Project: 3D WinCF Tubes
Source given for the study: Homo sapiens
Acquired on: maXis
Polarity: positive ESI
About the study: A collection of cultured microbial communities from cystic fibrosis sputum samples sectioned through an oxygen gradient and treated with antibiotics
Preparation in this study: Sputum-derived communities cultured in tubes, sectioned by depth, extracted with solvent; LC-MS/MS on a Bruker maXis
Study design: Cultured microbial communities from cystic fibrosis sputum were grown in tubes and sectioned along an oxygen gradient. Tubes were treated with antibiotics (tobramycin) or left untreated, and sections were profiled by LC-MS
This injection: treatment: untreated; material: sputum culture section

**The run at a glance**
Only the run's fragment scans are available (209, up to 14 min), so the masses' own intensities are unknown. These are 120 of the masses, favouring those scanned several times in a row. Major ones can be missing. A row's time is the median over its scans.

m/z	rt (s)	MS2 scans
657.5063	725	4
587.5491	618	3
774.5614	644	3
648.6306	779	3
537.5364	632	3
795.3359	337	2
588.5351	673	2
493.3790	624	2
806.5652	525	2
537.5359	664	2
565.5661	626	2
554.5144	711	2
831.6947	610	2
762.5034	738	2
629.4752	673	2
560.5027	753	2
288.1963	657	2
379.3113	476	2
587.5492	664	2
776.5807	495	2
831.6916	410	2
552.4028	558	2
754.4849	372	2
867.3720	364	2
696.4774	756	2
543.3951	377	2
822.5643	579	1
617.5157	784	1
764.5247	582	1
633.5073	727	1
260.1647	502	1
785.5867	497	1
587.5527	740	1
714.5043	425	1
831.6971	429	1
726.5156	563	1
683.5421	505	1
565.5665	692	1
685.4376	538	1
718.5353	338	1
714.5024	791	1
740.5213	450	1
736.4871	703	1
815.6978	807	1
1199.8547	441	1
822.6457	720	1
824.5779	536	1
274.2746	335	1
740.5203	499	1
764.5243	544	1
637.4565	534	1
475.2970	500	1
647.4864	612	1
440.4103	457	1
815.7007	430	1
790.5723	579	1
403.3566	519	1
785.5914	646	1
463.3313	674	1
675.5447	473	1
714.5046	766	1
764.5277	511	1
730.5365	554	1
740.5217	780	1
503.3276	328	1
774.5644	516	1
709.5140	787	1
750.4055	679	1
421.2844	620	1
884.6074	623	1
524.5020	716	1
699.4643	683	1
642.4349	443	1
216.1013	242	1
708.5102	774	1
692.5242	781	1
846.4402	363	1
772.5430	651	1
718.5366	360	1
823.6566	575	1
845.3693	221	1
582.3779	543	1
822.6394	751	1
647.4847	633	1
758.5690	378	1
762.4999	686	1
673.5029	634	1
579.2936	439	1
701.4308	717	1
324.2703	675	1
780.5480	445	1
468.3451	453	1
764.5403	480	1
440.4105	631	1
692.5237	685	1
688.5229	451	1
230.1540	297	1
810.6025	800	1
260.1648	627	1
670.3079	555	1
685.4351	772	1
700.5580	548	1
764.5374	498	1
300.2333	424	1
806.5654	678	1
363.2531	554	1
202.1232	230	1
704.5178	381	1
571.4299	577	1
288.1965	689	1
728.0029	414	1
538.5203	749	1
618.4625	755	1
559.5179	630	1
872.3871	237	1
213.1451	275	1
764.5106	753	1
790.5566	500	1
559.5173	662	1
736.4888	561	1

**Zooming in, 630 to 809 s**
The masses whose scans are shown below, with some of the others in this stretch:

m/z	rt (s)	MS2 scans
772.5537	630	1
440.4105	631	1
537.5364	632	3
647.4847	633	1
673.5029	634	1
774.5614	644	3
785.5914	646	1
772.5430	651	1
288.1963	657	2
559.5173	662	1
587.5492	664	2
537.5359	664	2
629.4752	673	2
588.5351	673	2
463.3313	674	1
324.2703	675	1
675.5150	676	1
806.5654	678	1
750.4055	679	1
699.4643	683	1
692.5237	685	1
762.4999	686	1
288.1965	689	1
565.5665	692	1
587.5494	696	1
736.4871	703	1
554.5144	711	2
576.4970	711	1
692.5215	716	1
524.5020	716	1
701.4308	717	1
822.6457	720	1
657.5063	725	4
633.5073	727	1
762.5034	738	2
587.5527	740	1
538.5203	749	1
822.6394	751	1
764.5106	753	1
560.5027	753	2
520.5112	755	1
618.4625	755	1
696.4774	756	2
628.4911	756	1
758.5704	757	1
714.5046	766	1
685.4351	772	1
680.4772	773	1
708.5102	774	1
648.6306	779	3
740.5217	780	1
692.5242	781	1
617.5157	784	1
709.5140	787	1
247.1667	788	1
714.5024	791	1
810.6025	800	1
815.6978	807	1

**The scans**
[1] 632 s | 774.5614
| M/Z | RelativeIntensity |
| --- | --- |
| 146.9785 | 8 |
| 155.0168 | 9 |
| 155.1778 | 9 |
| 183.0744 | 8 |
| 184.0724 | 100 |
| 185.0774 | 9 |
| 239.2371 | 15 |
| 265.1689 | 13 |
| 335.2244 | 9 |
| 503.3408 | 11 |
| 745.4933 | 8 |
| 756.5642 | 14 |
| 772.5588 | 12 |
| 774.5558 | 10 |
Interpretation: Tentatively the lipid PC 34:2;O (C42H80NO9P, [M+H]+).
Peak formulas, by exact mass: 774.5558 C42H81NO9P+ (precursor) | 239.2371 C16H31O+ | 155.1778 C11H23+

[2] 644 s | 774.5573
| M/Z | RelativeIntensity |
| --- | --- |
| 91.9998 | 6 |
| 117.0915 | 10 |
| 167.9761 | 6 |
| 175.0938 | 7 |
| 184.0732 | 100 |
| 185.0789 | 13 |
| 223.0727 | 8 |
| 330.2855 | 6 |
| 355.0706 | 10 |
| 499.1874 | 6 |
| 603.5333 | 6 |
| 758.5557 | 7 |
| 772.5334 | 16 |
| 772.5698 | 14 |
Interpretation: Tentative composition C42H81NO9P+. A better scan would help confirm this.
Peak formulas, by exact mass: 603.5333 C39H71O4+ | 117.0915 C6H13O2+

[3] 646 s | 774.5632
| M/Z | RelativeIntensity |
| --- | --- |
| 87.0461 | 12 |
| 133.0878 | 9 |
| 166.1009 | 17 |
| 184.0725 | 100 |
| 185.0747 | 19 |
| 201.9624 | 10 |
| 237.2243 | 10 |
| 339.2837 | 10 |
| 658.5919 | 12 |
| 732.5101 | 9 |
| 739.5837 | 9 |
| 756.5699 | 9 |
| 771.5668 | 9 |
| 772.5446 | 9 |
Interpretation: C42H81NO9P+; most likely C42H80NO9P as [M+H]+. No structure assigned. Likely class: Glycerophospholipids.
Peak formulas, by exact mass: 732.5101 C39H75NO9P+

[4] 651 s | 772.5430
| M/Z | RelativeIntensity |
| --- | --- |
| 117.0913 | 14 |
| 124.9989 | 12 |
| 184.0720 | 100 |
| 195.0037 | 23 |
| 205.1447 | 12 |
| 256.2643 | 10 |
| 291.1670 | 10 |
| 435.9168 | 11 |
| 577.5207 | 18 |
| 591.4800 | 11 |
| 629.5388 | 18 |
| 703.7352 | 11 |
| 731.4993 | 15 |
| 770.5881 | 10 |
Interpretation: Tentatively the lipid PC 34:3;O (C42H78NO9P, [M+H]+). A better scan would help confirm this.
Peak formulas, by exact mass: 256.2643 C16H34NO+ | 195.0037 C5H8O6P+ | 124.9989 C2H6O4P+ | 117.0913 C6H13O2+

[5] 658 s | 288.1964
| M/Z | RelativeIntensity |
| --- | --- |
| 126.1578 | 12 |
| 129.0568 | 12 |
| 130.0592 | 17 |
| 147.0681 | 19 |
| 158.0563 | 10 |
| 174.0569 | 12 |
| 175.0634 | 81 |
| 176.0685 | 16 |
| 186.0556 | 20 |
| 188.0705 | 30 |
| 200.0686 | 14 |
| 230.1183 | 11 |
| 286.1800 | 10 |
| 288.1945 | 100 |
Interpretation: The ion is C18H26NO2+.

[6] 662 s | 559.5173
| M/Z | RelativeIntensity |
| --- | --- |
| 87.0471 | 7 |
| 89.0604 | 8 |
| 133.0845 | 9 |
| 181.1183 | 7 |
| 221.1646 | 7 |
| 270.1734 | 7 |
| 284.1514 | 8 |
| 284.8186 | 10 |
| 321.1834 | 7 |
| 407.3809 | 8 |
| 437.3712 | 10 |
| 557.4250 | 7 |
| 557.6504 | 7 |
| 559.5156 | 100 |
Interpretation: The ion is C34H68N2NaO2+. Another ion of the same compound would help confirm this.

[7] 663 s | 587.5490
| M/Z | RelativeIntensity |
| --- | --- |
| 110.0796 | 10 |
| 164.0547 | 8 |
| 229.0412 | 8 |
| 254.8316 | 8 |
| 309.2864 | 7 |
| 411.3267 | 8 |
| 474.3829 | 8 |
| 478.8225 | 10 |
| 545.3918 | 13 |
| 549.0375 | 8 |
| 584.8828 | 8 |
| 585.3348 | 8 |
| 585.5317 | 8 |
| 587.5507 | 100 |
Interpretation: Tentative composition C36H72N2NaO2+. Another ion of the same compound would help confirm this.

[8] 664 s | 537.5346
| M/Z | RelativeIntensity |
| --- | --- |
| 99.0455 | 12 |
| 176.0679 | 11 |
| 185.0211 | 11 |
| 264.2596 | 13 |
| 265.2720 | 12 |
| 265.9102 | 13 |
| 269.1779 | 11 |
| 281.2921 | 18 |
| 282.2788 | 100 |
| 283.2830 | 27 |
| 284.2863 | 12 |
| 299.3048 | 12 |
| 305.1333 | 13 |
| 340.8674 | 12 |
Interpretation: Tentative composition C34H69N2O2+.

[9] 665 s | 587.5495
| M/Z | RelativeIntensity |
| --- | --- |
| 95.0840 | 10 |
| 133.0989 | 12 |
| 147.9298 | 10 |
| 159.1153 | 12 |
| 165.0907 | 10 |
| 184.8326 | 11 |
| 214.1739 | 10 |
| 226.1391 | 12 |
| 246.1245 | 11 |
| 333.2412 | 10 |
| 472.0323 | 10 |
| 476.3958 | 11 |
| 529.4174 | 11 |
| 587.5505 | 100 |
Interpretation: The ion is C36H72N2NaO2+. Another ion of the same compound would help confirm this.

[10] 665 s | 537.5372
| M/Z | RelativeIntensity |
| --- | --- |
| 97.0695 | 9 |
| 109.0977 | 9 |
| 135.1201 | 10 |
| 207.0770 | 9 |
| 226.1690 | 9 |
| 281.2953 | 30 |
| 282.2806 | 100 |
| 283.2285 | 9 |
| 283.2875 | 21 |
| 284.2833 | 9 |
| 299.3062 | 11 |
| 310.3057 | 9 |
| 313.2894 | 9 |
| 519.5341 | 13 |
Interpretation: C34H69N2O2+; most likely C34H68N2O2 as [M+H]+. No structure assigned. A better scan would help confirm this.
Peak formulas, by exact mass: 299.3062 C18H39N2O+ | 282.2806 C18H36NO+ | 281.2953 C18H37N2+
Ranked candidates for C34H68N2O2 [M+H]+: N-[2-(hexadecanoylamino)ethyl]hexadecanamide, CCCCCCCCCCCCCCCC(=O)NCCNC(=O)CCCCCCCCCCCCCCC (0.15) | not listed (0.85)

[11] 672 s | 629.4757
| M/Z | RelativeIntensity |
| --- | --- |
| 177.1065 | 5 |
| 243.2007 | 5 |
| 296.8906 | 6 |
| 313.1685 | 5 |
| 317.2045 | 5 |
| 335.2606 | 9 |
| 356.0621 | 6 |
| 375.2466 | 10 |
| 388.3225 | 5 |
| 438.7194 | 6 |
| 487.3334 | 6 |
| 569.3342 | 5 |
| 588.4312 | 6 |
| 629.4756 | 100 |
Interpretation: Tentative composition C37H66NaO6+. Another ion of the same compound would help confirm this.

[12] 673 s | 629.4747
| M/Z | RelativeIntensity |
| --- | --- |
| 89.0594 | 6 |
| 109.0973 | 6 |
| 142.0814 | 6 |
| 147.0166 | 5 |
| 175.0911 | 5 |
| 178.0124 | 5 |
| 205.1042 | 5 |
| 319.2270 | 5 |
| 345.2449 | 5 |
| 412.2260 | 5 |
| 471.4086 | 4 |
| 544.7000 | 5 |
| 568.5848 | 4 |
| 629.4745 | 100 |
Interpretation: Tentative composition C37H66NaO6+. Another ion of the same compound would help confirm this.

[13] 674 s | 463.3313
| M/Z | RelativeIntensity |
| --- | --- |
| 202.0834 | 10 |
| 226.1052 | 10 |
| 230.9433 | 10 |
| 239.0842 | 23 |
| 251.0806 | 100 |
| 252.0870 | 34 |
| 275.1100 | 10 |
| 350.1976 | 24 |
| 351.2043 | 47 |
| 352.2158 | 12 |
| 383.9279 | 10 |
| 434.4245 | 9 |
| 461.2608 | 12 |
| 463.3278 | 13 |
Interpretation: Tentative composition C30H43N2O2+.
Peak formulas, by exact mass: 463.3278 C30H43N2O2+ (precursor) | 351.2043 C22H27N2O2+ | 251.0806 C15H11N2O2+ | 239.0842 C19H11+
Ranked candidates for C30H42N2O2 [M+H]+: 1,4-bis(2-ethylhexylamino)anthracene-9,10-dione, CCCCC(CC)CNc1ccc(NCC(CC)CCCC)c2c1C(=O)c1ccccc1C2=O (0.29) | 1,4-bis(octylamino)anthracene-9,10-dione, CCCCCCCCNc1ccc(NCCCCCCCC)c2c1C(=O)c1ccccc1C2=O (0.08) | 1,5-bis(octylamino)anthracene-9,10-dione, CCCCCCCCNc1cccc2c1C(=O)c1cccc(NCCCCCCCC)c1C2=O (0.04) | 1-(2-ethylhexylamino)-4-(octylamino)anthracene-9,10-dione, CCCCCCCCNc1ccc(NCC(CC)CCCC)c2c1C(=O)c1ccccc1C2=O (0.04) | not listed (0.55)

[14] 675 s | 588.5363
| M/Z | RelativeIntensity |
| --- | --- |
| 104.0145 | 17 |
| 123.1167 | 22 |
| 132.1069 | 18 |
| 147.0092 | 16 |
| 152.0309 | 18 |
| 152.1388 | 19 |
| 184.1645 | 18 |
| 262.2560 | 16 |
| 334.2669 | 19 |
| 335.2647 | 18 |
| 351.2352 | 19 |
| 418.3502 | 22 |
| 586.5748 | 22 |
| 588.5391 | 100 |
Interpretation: Tentative composition C36H71NNaO3+. Another ion of the same compound would help confirm this.

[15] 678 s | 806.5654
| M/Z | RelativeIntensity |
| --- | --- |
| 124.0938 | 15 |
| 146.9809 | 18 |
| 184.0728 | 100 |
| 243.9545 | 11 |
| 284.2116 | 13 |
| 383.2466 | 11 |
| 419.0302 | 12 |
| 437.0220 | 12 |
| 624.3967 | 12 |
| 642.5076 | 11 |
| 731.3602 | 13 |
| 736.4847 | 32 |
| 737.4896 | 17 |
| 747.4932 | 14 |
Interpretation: Tentative composition C46H81NO8P+.
Peak formulas, by exact mass: 747.4932 C43H72O8P+ | 736.4847 C41H71NO8P+ | 624.3967 C34H59NO7P+

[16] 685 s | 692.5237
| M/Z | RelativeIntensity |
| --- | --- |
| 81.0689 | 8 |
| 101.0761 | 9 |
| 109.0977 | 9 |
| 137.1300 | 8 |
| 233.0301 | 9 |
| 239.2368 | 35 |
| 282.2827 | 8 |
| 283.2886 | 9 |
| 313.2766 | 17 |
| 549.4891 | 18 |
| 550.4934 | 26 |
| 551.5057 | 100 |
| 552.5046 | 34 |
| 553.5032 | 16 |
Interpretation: The ion is C37H75NO8P+. Likely class: Glycerophospholipids.
Peak formulas, by exact mass: 551.5057 C35H67O4+ | 550.4934 C31H69NO4P+ | 549.4891 C35H65O4+ | 239.2368 C16H31O+ | 81.0689 C6H9+

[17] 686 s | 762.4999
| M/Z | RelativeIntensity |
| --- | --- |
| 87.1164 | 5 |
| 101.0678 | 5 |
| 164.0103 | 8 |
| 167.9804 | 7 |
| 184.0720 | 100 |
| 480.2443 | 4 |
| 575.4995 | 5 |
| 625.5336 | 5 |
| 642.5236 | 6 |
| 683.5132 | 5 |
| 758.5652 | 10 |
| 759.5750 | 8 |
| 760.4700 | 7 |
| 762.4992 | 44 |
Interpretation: Tentative composition C41H74NNaO8P+. Another ion of the same compound would help confirm this.
Peak formulas, by exact mass: 762.4992 C41H74NNaO8P+ (precursor) | 480.2443 C23H40NNaO6P+ | 167.9804 C4H4NNaO3P+ | 87.1164 C6H15+

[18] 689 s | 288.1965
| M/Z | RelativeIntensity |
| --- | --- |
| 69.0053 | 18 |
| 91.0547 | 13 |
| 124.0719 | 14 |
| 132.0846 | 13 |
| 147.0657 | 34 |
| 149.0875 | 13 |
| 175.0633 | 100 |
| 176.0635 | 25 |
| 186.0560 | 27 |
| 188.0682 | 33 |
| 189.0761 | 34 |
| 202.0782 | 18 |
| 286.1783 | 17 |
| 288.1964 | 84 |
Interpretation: The ion is C18H26NO2+. Much of the strong signal is not assigned to this ion.

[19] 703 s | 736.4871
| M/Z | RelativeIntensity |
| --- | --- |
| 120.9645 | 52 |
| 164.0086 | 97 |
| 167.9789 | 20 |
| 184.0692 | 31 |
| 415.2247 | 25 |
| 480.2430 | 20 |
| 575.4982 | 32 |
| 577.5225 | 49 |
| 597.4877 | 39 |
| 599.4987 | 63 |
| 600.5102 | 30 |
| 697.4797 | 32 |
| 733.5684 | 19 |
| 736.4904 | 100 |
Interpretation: Tentatively the lipid PE 34:3 (C39H72NO8P, [M+Na]+).
Peak formulas, by exact mass: 736.4904 C39H72NNaO8P+ (precursor) | 599.4987 C37H68NaO4+ | 480.2430 C23H40NNaO6P+ | 415.2247 C21H36O6P+ | 164.0086 C2H8NNaO4P+

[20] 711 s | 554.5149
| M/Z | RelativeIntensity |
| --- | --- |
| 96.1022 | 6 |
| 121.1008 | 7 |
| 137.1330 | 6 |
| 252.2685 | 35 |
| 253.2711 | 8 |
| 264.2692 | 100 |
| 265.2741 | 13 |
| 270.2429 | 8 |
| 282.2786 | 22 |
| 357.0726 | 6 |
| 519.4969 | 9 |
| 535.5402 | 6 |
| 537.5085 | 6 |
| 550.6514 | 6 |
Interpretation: Probably Cer 34:1;O3, C34H67NO4, as [M+H]+.
Peak formulas, by exact mass: 282.2786 C18H36NO+ | 270.2429 C16H32NO2+ | 264.2692 C18H34N+ | 252.2685 C17H34N+ | 137.1330 C10H17+ | 121.1008 C9H13+

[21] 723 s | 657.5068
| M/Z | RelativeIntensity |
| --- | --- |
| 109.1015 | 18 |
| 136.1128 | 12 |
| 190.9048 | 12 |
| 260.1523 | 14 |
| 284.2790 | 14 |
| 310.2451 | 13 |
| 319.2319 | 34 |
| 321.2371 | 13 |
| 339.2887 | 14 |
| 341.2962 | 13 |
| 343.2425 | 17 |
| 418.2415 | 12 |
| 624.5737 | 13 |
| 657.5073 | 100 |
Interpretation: Small ions: 136.1128 C9H14N+, 109.1015 C8H13+. No formula scored well. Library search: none.

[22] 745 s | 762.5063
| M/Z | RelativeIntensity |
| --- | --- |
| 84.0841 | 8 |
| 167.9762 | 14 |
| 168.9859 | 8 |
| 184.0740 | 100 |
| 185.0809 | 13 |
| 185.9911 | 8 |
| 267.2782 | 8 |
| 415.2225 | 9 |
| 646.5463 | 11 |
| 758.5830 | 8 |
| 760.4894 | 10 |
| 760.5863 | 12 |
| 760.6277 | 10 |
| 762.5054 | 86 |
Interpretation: Tentative composition C43H73NO8P+. Likely class: Glycerophospholipids.
Peak formulas, by exact mass: 762.5054 C43H73NO8P+ (precursor) | 185.0809 C9H13O4+

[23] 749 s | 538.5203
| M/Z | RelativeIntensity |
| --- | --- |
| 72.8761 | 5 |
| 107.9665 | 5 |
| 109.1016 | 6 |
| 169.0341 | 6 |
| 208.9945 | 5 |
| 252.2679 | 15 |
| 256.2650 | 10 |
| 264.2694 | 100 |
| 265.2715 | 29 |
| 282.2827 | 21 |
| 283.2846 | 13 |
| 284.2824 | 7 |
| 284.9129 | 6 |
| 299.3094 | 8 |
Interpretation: Tentatively the lipid Cer 34:1;O2 (C34H67NO3, [M+H]+).
Peak formulas, by exact mass: 264.2694 C18H34N+ | 252.2679 C17H34N+ | 109.1016 C8H13+

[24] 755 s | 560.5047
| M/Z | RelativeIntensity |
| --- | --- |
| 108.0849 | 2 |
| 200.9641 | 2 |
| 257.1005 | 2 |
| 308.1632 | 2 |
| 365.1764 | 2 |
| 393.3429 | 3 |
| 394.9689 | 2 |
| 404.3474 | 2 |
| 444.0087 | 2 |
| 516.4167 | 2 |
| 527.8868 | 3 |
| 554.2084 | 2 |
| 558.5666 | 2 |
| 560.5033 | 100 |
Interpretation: Elutes with scan 23, and the two masses fit one molecule, C34H67NO3, as [M+H]+ there and [M+Na]+ here. That would make the ion C34H67NNaO3+.

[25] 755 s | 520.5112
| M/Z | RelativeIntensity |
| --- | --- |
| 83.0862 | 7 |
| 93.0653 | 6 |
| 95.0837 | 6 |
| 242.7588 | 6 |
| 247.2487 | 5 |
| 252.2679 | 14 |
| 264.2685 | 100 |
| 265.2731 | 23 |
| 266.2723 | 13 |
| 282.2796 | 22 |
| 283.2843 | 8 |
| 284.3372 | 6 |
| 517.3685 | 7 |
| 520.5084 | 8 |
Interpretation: [M+H-H2O]+ of Cer 18:1;O2/16:0, C34H67NO3 (rule-based lipid annotation).
Peak formulas, by exact mass: 520.5084 C34H66NO2+ (precursor) | 282.2796 C18H36NO+ | 264.2685 C18H34N+ | 252.2679 C17H34N+ | 83.0862 C6H11+

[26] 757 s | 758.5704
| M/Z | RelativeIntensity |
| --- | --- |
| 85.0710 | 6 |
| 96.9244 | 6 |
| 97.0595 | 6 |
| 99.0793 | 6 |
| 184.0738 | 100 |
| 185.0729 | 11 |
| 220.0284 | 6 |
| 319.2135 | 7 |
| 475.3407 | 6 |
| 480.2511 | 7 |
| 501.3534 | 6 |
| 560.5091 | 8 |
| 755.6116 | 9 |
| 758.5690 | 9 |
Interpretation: Level 3: PC 34:2 | C42H80NO8P | [M+H]+.
Peak formulas, by exact mass: 758.5690 C42H81NO8P+ (precursor) | 501.3534 C24H54O8P+ | 99.0793 C6H11O+

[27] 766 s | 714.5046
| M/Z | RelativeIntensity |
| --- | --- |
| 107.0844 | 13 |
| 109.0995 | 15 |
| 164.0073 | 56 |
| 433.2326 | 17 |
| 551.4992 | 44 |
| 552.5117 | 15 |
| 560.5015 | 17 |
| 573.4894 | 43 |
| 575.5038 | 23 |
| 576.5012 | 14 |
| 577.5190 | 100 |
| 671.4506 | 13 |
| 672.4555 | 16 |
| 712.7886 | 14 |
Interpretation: Tentatively the lipid PE 32:0 (C37H74NO8P, [M+Na]+).
Peak formulas, by exact mass: 672.4555 C34H68NNaO8P+ | 576.5012 C36H66NO4+ | 164.0073 C2H8NNaO4P+ | 107.0844 C8H11+

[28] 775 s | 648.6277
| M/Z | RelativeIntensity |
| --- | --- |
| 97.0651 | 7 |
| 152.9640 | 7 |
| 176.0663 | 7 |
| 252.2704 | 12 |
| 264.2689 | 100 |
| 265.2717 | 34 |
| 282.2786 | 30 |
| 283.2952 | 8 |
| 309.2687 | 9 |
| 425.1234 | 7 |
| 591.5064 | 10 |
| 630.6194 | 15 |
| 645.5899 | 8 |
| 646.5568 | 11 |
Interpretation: Cer 18:1;O2/24:1, C42H81NO3, [M+H]+; ceramide by its class-specific fragments.
Peak formulas, by exact mass: 630.6194 C42H80NO2+ | 282.2786 C18H36NO+ | 264.2689 C18H34N+ | 97.0651 C6H9O+

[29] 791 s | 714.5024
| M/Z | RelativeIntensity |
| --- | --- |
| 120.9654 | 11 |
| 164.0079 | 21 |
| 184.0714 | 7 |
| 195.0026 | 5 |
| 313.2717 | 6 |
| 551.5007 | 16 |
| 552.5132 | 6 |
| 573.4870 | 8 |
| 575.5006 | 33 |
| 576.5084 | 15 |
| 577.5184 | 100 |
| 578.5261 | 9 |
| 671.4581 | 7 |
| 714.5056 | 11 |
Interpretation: The ion is C37H74NNaO8P+. Likely class: Glycerophospholipids.
Peak formulas, by exact mass: 714.5056 C37H74NNaO8P+ (precursor) | 671.4581 C35H69NaO8P+ | 578.5261 C33H73NO4P+ | 576.5084 C33H71NO4P+ | 575.5006 C35H68NaO4+ | 313.2717 C19H37O3+ | 195.0026 C3H9NaO6P+ | 164.0079 C2H8NNaO4P+

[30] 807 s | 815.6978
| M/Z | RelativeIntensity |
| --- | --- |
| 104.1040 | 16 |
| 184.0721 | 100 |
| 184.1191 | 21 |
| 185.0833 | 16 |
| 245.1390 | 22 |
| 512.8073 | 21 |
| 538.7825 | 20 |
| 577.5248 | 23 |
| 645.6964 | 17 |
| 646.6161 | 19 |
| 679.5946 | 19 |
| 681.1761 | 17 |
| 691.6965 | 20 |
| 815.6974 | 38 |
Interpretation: [M+H]+ of SM 42:1;O2, C47H95N2O6P (rule-based lipid annotation).
Peak formulas, by exact mass: 815.6974 C47H96N2O6P+ (precursor) | 645.6964 C44H89N2+ | 577.5248 C36H69N2O3+

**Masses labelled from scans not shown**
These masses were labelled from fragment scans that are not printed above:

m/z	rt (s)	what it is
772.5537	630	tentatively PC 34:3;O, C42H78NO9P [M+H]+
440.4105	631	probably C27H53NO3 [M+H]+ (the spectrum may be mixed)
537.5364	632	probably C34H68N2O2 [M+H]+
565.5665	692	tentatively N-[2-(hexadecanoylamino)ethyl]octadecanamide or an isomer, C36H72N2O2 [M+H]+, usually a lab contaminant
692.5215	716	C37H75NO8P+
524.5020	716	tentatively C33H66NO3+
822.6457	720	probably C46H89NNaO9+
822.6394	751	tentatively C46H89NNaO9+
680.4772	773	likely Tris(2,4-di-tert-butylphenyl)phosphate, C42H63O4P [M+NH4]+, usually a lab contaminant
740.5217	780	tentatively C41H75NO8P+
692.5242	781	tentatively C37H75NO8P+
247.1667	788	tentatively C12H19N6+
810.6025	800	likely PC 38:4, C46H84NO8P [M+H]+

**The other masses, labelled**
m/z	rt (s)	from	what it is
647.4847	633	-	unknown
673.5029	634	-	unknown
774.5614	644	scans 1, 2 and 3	tentatively PC 34:2;O, C42H80NO9P [M+H]+
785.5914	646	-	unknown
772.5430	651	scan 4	tentatively PC 34:3;O, C42H78NO9P [M+H]+
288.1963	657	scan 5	probably C18H26NO2+
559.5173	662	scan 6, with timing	probably [M+Na]+ of the molecule that gives 537.5359 (C34H68N2O2)
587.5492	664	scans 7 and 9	tentatively C36H72N2NaO2+
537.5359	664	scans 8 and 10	probably C34H68N2O2 [M+H]+
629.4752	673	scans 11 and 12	tentatively C37H66NaO6+
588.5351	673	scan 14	tentatively C36H71NNaO3+
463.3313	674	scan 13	tentatively C30H43N2O2+
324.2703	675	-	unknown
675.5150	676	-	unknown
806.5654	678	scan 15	tentatively C46H81NO8P+
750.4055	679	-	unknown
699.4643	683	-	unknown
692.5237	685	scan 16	C37H75NO8P+
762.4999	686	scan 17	tentatively C41H74NNaO8P+
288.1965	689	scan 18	probably C18H26NO2+ (the spectrum may be mixed)
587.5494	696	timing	probably [M+Na]+ of the molecule that gives 565.5665 (tentatively N-[2-(hexadecanoylamino)ethyl]octadecanamide or an isomer), usually a lab contaminant
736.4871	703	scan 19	tentatively PE 34:3, C39H72NO8P [M+Na]+
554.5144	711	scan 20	likely Cer 34:1;O3, C34H67NO4 [M+H]+
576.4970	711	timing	probably [M+Na]+ of the molecule that gives 554.5144 (likely Cer 34:1;O3)
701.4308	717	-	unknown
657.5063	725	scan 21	unknown
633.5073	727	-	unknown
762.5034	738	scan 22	tentatively C43H73NO8P+
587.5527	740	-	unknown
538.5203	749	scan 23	tentatively Cer 34:1;O2, C34H67NO3 [M+H]+
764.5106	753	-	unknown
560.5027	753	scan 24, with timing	probably [M+Na]+ of the molecule that gives 538.5203 (tentatively Cer 34:1;O2)
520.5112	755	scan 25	Cer 18:1;O2/16:0, C34H67NO3 [M+H-H2O]+
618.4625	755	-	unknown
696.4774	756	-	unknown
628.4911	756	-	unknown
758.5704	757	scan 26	PC 34:2, C42H80NO8P [M+H]+
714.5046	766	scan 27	tentatively PE 32:0, C37H74NO8P [M+Na]+
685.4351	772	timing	probably [M+Na]+ of the molecule that gives 680.4772 (likely Tris(2,4-di-tert-butylphenyl)phosphate), usually a lab contaminant
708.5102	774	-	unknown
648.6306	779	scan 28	Cer 18:1;O2/24:1, C42H81NO3 [M+H]+
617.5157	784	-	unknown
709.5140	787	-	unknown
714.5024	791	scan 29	C37H74NNaO8P+
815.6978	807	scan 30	SM 42:1;O2, C47H95N2O6P [M+H]+

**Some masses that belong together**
- At 664 s, 2 masses probably come from one molecule, C34H68N2O2: 537.5359 [M+H]+ and 559.5173 [M+Na]+.
- At 692 s, 2 masses probably come from one molecule, tentatively N-[2-(hexadecanoylamino)ethyl]octadecanamide or an isomer (C36H72N2O2), usually a lab contaminant: 565.5665 [M+H]+ and 587.5494 [M+Na]+.
- At 711 s, 2 masses probably come from one molecule, likely Cer 34:1;O3 (C34H67NO4): 554.5144 [M+H]+ and 576.4970 [M+Na]+.
- At 749 s, 2 masses probably come from one molecule, tentatively Cer 34:1;O2 (C34H67NO3): 538.5203 [M+H]+ and 560.5027 [M+Na]+.
- At 773 s, 2 masses probably come from one molecule, likely Tris(2,4-di-tert-butylphenyl)phosphate (C42H63O4P), usually a lab contaminant: 680.4772 [M+NH4]+ and 685.4351 [M+Na]+.